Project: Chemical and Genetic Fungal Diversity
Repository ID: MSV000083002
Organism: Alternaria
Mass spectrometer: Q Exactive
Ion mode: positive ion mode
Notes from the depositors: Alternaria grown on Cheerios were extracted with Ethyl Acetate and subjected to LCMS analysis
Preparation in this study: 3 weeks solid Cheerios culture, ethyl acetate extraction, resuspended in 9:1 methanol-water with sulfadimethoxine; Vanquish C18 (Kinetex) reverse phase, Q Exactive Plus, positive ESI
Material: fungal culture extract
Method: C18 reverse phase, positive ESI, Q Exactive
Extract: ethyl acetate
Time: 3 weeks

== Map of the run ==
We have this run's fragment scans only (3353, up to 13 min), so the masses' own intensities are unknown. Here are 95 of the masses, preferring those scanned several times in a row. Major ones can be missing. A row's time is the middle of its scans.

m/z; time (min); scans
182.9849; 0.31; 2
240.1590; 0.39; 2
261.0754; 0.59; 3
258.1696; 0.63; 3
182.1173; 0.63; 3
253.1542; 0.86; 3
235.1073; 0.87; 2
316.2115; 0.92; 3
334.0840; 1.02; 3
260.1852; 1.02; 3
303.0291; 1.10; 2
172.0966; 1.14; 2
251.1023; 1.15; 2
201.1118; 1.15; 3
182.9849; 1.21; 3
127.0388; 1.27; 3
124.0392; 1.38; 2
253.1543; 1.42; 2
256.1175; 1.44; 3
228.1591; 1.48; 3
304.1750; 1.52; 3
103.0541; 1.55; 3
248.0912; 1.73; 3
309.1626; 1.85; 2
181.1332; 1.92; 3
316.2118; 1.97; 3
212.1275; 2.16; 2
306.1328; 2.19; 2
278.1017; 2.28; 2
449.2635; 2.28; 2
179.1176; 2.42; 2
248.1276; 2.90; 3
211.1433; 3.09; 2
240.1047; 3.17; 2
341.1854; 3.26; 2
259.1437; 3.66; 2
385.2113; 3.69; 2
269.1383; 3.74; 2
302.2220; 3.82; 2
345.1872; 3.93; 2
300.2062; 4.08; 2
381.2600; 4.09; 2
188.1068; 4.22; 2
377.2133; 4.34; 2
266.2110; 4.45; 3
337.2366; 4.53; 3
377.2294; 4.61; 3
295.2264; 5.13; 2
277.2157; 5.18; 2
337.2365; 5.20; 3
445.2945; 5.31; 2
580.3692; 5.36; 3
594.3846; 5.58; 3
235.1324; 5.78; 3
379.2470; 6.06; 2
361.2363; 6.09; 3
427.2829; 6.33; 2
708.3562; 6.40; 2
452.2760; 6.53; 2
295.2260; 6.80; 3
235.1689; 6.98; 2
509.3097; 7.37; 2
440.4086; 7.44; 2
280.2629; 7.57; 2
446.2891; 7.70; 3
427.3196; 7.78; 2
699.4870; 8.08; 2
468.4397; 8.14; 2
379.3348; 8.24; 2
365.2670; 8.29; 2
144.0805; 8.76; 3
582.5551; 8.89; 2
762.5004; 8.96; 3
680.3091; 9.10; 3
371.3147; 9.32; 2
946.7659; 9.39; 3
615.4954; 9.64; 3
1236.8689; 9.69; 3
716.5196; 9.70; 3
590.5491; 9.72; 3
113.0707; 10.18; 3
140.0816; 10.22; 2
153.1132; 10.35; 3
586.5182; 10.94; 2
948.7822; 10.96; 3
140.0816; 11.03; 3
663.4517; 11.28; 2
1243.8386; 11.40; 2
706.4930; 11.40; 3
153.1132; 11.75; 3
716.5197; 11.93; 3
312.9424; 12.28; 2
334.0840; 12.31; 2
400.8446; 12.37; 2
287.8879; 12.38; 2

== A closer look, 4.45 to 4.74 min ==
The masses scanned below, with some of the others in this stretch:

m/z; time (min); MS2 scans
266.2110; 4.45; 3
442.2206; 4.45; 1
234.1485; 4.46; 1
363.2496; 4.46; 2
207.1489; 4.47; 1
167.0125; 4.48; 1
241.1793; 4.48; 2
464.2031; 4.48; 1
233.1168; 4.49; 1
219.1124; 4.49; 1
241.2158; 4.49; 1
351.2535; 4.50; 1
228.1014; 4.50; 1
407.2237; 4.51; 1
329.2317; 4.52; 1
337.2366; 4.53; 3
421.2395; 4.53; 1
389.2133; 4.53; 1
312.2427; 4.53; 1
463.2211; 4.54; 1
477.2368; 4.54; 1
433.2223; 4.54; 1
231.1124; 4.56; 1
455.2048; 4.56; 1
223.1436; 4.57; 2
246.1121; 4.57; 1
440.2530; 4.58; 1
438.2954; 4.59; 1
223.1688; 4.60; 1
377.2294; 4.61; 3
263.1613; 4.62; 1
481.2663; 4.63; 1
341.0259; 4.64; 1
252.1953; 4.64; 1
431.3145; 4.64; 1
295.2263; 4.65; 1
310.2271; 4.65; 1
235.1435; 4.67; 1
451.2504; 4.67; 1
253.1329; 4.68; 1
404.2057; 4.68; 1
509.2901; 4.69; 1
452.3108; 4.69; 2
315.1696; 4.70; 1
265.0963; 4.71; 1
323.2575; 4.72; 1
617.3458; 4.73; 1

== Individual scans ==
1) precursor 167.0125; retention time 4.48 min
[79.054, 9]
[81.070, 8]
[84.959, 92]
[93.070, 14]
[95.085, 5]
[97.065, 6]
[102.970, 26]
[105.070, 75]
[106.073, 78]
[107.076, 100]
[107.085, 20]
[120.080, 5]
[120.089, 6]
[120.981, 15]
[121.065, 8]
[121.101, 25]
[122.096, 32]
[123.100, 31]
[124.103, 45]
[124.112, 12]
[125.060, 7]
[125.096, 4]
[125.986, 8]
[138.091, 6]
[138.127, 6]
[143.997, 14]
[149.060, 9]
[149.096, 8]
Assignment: Reads as inorganic or metal-containing ion. A better scan would help confirm this.

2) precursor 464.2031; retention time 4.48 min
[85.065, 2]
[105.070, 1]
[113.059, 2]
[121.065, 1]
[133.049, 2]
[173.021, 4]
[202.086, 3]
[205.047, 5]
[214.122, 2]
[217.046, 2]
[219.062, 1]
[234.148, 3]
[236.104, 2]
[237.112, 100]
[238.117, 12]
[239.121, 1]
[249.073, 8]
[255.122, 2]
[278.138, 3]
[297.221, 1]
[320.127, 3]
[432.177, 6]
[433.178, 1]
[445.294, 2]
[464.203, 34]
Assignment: Ranked ion formulas (unconfirmed): C25H31NNaO6+ 0.18. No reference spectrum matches.

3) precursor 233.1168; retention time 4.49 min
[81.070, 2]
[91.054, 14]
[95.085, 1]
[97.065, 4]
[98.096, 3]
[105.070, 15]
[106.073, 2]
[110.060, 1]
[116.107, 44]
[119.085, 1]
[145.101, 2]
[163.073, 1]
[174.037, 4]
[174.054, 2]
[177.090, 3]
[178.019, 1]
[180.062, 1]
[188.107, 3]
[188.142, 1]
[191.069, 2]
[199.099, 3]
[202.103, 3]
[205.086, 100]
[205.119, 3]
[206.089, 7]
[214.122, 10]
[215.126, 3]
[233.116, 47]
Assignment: Composition C14H17O3+; not identified further. May be an in-source fragment.
Fragment ions:
233.116 = C14H17O3+ precursor
205.086 = C12H13O3+ (C2H4 lost)
105.070 = C8H9+
91.054 = C7H7+

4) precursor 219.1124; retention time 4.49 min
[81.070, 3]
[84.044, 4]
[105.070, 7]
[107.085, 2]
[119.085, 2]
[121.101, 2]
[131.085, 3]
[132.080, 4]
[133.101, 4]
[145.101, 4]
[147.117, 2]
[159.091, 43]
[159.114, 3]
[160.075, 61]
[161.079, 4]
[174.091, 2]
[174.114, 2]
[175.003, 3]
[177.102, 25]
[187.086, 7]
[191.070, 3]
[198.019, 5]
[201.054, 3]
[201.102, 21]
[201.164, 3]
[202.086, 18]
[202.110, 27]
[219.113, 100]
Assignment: Likely formula C12H14N2O2 ([M+H]+, ion C12H15N2O2+).
Fragment ions:
219.113 = C12H15N2O2+ precursor
202.110 = C12H14N2O+•
202.086 = C12H12NO2+ (NH3 lost)
201.102 = C12H13N2O+ (H2O lost)
187.086 = C11H11N2O+ (CH4O lost)
177.102 = C10H13N2O+ (C2H2O lost)
160.075 = C10H10NO+ (C2H5NO lost)
159.091 = C10H11N2+ (C2H4O2 lost)
145.101 = C11H13+ (CH2N2O2 lost)
133.101 = C10H13+ (C2H2N2O2 lost)
132.080 = C9H10N+ (C3H5NO2 lost)
131.085 = C10H11+ (C2H4N2O2 lost)
105.070 = C8H9+
84.044 = C4H6NO+
81.070 = C6H9+

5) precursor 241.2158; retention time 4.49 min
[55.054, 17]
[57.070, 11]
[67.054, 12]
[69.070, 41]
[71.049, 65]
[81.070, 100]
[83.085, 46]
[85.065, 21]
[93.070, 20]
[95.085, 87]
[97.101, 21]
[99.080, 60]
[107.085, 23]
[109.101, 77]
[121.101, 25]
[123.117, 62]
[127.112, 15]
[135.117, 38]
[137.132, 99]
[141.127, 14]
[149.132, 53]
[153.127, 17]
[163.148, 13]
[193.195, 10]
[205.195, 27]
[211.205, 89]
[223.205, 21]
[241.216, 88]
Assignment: Likely formula C15H28O2 ([M+H]+, ion C15H29O2+).
Fragment ions:
241.216 = C15H29O2+ precursor
223.205 = C15H27O+ (H2O lost)
211.205 = C14H27O+ (CH2O lost)
205.195 = C15H25+ (2 H2O lost)
193.195 = C14H25+ (CH4O2 lost)
163.148 = C12H19+
153.127 = C10H17O+ (C5H12O lost)
141.127 = C9H17O+
137.132 = C10H17+
127.112 = C8H15O+
123.117 = C9H15+
121.101 = C9H13+
109.101 = C8H13+
107.085 = C8H11+
99.080 = C6H11O+
97.101 = C7H13+
95.085 = C7H11+
93.070 = C7H9+
85.065 = C5H9O+
83.085 = C6H11+
81.070 = C6H9+
71.049 = C4H7O+
69.070 = C5H9+
67.054 = C5H7+
57.070 = C4H9+
55.054 = C4H7+

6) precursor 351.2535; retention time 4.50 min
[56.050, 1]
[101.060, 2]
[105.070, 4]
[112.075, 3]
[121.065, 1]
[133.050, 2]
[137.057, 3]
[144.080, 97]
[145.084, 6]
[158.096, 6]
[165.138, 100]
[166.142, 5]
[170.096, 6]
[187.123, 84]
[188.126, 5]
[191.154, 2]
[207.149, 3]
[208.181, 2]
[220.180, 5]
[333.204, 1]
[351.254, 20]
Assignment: Low-mass fragments fit 170.096 C12H12N+, 165.138 C10H17N2+, 158.096 C11H12N+, 144.080 C10H10N+. Ranked ion formulas (unconfirmed): C22H31N4+ 0.34. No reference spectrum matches.

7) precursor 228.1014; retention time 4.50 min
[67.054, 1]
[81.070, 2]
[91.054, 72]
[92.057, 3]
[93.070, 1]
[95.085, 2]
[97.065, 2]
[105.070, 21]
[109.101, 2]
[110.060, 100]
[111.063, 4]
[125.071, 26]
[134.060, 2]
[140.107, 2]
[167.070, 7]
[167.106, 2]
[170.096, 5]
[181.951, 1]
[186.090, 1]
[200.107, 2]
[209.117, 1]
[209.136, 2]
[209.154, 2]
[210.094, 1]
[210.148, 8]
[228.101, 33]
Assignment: Composition C14H14NO2+; not identified further.
Fragment ions:
228.101 = C14H14NO2+ precursor
170.096 = C12H12N+ (C2H2O2 lost)
110.060 = C6H8NO+
105.070 = C8H9+
91.054 = C7H7+

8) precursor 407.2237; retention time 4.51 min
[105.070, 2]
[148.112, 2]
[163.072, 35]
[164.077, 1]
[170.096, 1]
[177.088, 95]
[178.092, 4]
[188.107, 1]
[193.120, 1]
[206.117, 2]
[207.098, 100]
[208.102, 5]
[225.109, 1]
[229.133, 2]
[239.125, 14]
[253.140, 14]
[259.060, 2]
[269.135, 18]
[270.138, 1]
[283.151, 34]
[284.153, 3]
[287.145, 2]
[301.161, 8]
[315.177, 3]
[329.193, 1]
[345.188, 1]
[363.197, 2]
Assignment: Likely formula C15H30N6O7 ([M+H]+, ion C15H31N6O7+).
Chance of each structure for C15H30N6O7 [M+H]+:
COCOCN(COC)c1nc(N(CO)COC)nc(N(COC)COC)n1: 0.49
not listed: 0.51
Fragment ions:
301.161 = C11H21N6O4+
207.098 = C8H11N6O+
177.088 = C7H9N6+
163.072 = C6H7N6+

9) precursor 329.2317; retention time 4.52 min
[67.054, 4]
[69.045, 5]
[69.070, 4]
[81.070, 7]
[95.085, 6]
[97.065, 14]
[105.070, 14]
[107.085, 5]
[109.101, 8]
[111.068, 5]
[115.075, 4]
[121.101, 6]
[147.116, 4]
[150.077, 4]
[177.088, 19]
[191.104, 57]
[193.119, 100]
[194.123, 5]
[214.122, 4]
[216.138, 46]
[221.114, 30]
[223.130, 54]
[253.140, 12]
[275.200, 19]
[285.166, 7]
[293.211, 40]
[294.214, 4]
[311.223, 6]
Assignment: Ion formula probably C18H33O5+. This ion alone may not settle the call. Much of the strong signal is not assigned to this ion.

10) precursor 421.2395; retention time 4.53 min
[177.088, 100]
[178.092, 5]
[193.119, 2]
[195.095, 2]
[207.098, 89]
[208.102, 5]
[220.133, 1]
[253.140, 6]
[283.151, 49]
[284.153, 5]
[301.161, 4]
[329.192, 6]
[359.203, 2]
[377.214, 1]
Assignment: Likely COCOCN(COC)c1nc(N(COC)COC)nc(N(COC)COC)n1 (C16H32N6O7, [M+H]+).
Chance of each structure for C16H32N6O7 [M+H]+:
COCOCN(COC)c1nc(N(COC)COC)nc(N(COC)COC)n1: 0.76
not listed: 0.24
Fragment ions:
329.192 = C13H25N6O4+ (C3H8O3 lost)
301.161 = C11H21N6O4+
207.098 = C8H11N6O+
177.088 = C7H9N6+

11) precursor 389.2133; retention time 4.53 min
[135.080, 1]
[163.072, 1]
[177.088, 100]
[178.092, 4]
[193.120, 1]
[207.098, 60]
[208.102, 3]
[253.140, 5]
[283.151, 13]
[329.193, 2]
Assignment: Likely formula C15H28N6O6 ([M+H]+, ion C15H29N6O6+).
Chance of each structure for C15H28N6O6 [M+H]+:
COCN(COC)c1nc(N(COC)COC)nc(N2COC(C)OC2)n1: 0.10
COCN(COC)c1nc(N(COC)COC)nc(N(COC)C(C)=O)n1 (in silico): 0.03
not listed: 0.87
Fragment ions:
283.151 = C11H19N6O3+
253.140 = C10H17N6O2+
207.098 = C8H11N6O+
177.088 = C7H9N6+

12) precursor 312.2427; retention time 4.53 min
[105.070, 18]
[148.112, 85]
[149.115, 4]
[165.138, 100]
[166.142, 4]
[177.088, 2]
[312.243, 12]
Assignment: Ranked ion formulas (unconfirmed): C20H30N3+ 0.80. Under C20H30N3+: peaks explained: 165.138 C10H17N2+, 148.112 C10H14N+, 105.070 C8H9+. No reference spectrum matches.

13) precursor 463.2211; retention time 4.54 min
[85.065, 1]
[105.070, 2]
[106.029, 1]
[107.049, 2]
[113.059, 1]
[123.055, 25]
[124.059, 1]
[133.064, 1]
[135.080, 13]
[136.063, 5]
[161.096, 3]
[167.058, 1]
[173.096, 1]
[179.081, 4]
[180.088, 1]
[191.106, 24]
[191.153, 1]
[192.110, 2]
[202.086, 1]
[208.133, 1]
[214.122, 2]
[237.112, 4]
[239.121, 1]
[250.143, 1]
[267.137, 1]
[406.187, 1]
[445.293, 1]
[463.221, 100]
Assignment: Likely formula C27H31N2O5 ([M]+, ion C27H31N2O5+). Class: Benzene and substituted derivatives.
Chance of each structure for C27H31N2O5 [M]+:
CC(C)(c1ccc(OCC(O)C[n+]2cccc(C(N)=O)c2)cc1)c1ccc(OCC2CO2)cc1 (in silico): 0.13
not listed: 0.87
Fragment ions:
463.221 = C27H31N2O5+ precursor
237.112 = C13H17O4+
214.122 = C14H16NO+
191.106 = C12H15O2+
179.081 = C9H11N2O2+
173.096 = C12H13O+
161.096 = C11H13O+
136.063 = C7H8N2O+•
135.080 = C9H11O+
133.064 = C9H9O+
123.055 = C6H7N2O+
107.049 = C7H7O+
106.029 = C6H4NO+
105.070 = C8H9+

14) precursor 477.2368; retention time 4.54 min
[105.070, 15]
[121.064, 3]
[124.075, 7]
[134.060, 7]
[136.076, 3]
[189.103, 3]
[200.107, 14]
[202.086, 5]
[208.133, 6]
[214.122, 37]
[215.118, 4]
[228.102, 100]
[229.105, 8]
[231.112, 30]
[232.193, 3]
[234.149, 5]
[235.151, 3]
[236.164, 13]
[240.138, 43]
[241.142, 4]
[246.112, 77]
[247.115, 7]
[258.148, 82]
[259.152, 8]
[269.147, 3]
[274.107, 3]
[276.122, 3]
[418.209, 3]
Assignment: Ion formula probably C28H33N2O5+.
Fragment ions:
258.148 = C16H20NO2+
246.112 = C14H16NO3+
240.138 = C16H18NO+
236.164 = C14H22NO2+
234.149 = C14H20NO2+
231.112 = C13H15N2O2+
228.102 = C14H14NO2+
214.122 = C14H16NO+
208.133 = C12H18NO2+
202.086 = C12H12NO2+
200.107 = C13H14NO+
134.060 = C8H8NO+
124.075 = C7H10NO+
105.070 = C8H9+

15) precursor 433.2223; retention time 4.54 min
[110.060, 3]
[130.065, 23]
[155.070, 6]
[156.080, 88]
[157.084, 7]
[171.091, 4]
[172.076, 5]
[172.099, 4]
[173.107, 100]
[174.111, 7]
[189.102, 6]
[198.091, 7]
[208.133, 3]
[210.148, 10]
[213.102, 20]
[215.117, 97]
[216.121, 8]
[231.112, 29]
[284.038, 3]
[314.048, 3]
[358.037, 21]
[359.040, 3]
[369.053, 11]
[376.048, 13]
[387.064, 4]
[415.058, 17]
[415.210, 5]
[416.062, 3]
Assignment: Ion formula probably C25H29N4O3+.
Fragment ions:
231.112 = C13H15N2O2+
215.117 = C13H15N2O+
213.102 = C13H13N2O+
210.148 = C12H20NO2+
198.091 = C13H12NO+
189.102 = C11H13N2O+
173.107 = C11H13N2+
172.076 = C11H10NO+
171.091 = C11H11N2+
156.080 = C11H10N+
155.070 = C8H11O3+
130.065 = C9H8N+

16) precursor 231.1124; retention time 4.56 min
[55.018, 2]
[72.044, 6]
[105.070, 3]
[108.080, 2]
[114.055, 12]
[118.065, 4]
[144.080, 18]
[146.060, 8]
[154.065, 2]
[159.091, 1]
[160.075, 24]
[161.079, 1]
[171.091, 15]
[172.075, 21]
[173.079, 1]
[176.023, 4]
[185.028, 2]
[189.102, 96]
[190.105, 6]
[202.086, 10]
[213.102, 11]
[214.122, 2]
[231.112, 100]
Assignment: Composition C13H15N2O2+; not identified further.
Fragment ions:
231.112 = C13H15N2O2+ precursor
213.102 = C13H13N2O+ (H2O lost)
202.086 = C12H12NO2+ (CH3N lost)
189.102 = C11H13N2O+ (C2H2O lost)
172.075 = C11H10NO+ (C2H5NO lost)
171.091 = C11H11N2+ (C2H4O2 lost)
160.075 = C10H10NO+ (C3H5NO lost)
146.060 = C9H8NO+ (C4H7NO lost)
144.080 = C10H10N+ (C3H5NO2 lost)
118.065 = C8H8N+
114.055 = C5H8NO2+
72.044 = C3H6NO+

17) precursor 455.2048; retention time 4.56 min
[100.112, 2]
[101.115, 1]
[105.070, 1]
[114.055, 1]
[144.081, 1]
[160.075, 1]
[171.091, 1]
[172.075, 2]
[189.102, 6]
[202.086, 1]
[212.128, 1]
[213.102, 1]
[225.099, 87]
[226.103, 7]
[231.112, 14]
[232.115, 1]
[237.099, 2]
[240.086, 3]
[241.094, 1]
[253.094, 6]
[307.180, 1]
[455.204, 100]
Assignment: Likely formula C22H32N4O4 ([M+K]+, ion C22H32KN4O4+). Class: Carboxylic acids and derivatives. This ion alone may not settle the call.
Fragment ions:
455.204 = C22H32KN4O4+ precursor
253.094 = C10H18KN2O3+
231.112 = C13H15N2O2+
225.099 = C9H18KN2O2+
189.102 = C11H13N2O+

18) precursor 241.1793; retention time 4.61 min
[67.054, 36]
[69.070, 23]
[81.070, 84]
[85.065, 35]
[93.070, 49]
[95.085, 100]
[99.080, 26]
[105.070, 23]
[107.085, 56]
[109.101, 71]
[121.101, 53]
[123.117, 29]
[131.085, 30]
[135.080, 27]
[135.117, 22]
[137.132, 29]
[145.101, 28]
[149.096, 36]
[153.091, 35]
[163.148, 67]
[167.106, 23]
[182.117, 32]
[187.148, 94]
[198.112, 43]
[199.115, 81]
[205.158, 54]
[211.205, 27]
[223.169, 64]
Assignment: Composition C14H25O3+; not identified further.
Fragment ions:
223.169 = C14H23O2+ (H2O lost)
205.158 = C14H21O+ (2 H2O lost)
187.148 = C14H19+ (3 H2O lost)
167.106 = C10H15O2+ (C4H10O lost)
163.148 = C12H19+ (C2H6O3 lost)
153.091 = C9H13O2+ (C5H12O lost)
145.101 = C11H13+
137.132 = C10H17+
135.117 = C10H15+
131.085 = C10H11+
123.117 = C9H15+
121.101 = C9H13+
109.101 = C8H13+
107.085 = C8H11+
105.070 = C8H9+
99.080 = C6H11O+
95.085 = C7H11+
93.070 = C7H9+
85.065 = C5H9O+
81.070 = C6H9+
69.070 = C5H9+
67.054 = C5H7+

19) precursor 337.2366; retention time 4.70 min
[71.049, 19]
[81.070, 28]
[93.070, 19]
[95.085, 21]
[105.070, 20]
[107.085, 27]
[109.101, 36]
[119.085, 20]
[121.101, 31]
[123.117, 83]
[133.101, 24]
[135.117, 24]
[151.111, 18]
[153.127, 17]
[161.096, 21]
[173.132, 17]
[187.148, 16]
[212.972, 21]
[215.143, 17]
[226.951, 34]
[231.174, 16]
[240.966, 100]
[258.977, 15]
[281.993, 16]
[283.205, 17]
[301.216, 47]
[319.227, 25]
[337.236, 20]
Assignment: Likely formula C20H32O4 ([M+H]+, ion C20H33O4+).
Fragment ions:
337.236 = C20H33O4+ precursor
319.227 = C20H31O3+ (H2O lost)
301.216 = C20H29O2+ (2 H2O lost)
283.205 = C20H27O+ (3 H2O lost)
231.174 = C16H23O+
187.148 = C14H19+
173.132 = C13H17+
161.096 = C11H13O+
153.127 = C10H17O+
151.111 = C10H15O+
135.117 = C10H15+
133.101 = C10H13+
123.117 = C9H15+
121.101 = C9H13+
119.085 = C9H11+
109.101 = C8H13+
107.085 = C8H11+
105.070 = C8H9+
95.085 = C7H11+
93.070 = C7H9+
81.070 = C6H9+
71.049 = C4H7O+

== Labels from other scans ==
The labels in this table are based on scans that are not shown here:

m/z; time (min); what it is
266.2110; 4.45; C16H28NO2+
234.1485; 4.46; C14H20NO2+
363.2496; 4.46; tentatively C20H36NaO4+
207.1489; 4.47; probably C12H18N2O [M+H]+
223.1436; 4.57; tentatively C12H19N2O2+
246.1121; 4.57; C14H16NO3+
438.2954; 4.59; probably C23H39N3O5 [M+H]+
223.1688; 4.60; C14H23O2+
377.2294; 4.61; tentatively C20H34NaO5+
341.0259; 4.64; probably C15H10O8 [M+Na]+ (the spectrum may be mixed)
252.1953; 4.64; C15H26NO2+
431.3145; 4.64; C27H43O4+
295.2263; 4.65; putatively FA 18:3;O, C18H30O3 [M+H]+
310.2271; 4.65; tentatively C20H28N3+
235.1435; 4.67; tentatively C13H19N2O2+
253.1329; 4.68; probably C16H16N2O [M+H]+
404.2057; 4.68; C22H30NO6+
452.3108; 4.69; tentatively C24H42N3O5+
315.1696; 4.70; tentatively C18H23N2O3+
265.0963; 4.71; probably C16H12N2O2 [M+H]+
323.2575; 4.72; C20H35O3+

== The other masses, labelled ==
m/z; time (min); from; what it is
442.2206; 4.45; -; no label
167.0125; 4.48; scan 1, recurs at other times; probably an inorganic or metal-containing ion (perhaps background, or a peak's tail)
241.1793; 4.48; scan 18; C14H25O3+
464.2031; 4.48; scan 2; no label
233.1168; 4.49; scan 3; C14H17O3+
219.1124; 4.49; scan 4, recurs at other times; probably C12H14N2O2 [M+H]+ (perhaps background, or a peak's tail)
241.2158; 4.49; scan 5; probably C15H28O2 [M+H]+
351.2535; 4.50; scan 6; no label
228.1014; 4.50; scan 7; C14H14NO2+
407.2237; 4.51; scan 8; probably C15H30N6O7 [M+H]+
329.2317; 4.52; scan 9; tentatively C18H33O5+ (the spectrum may be mixed)
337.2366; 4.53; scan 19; probably C20H32O4 [M+H]+
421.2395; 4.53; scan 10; likely COCOCN(COC)c1nc(N(COC)COC)nc(N(COC)COC)n1, C16H32N6O7 [M+H]+, usually a lab contaminant
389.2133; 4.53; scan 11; probably C15H28N6O6 [M+H]+
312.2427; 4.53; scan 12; no label
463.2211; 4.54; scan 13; probably C27H31N2O5 [M]+
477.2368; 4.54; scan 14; tentatively C28H33N2O5+
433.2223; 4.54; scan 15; tentatively C25H29N4O3+
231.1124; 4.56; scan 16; C13H15N2O2+
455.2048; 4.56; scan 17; probably C22H32N4O4 [M+K]+
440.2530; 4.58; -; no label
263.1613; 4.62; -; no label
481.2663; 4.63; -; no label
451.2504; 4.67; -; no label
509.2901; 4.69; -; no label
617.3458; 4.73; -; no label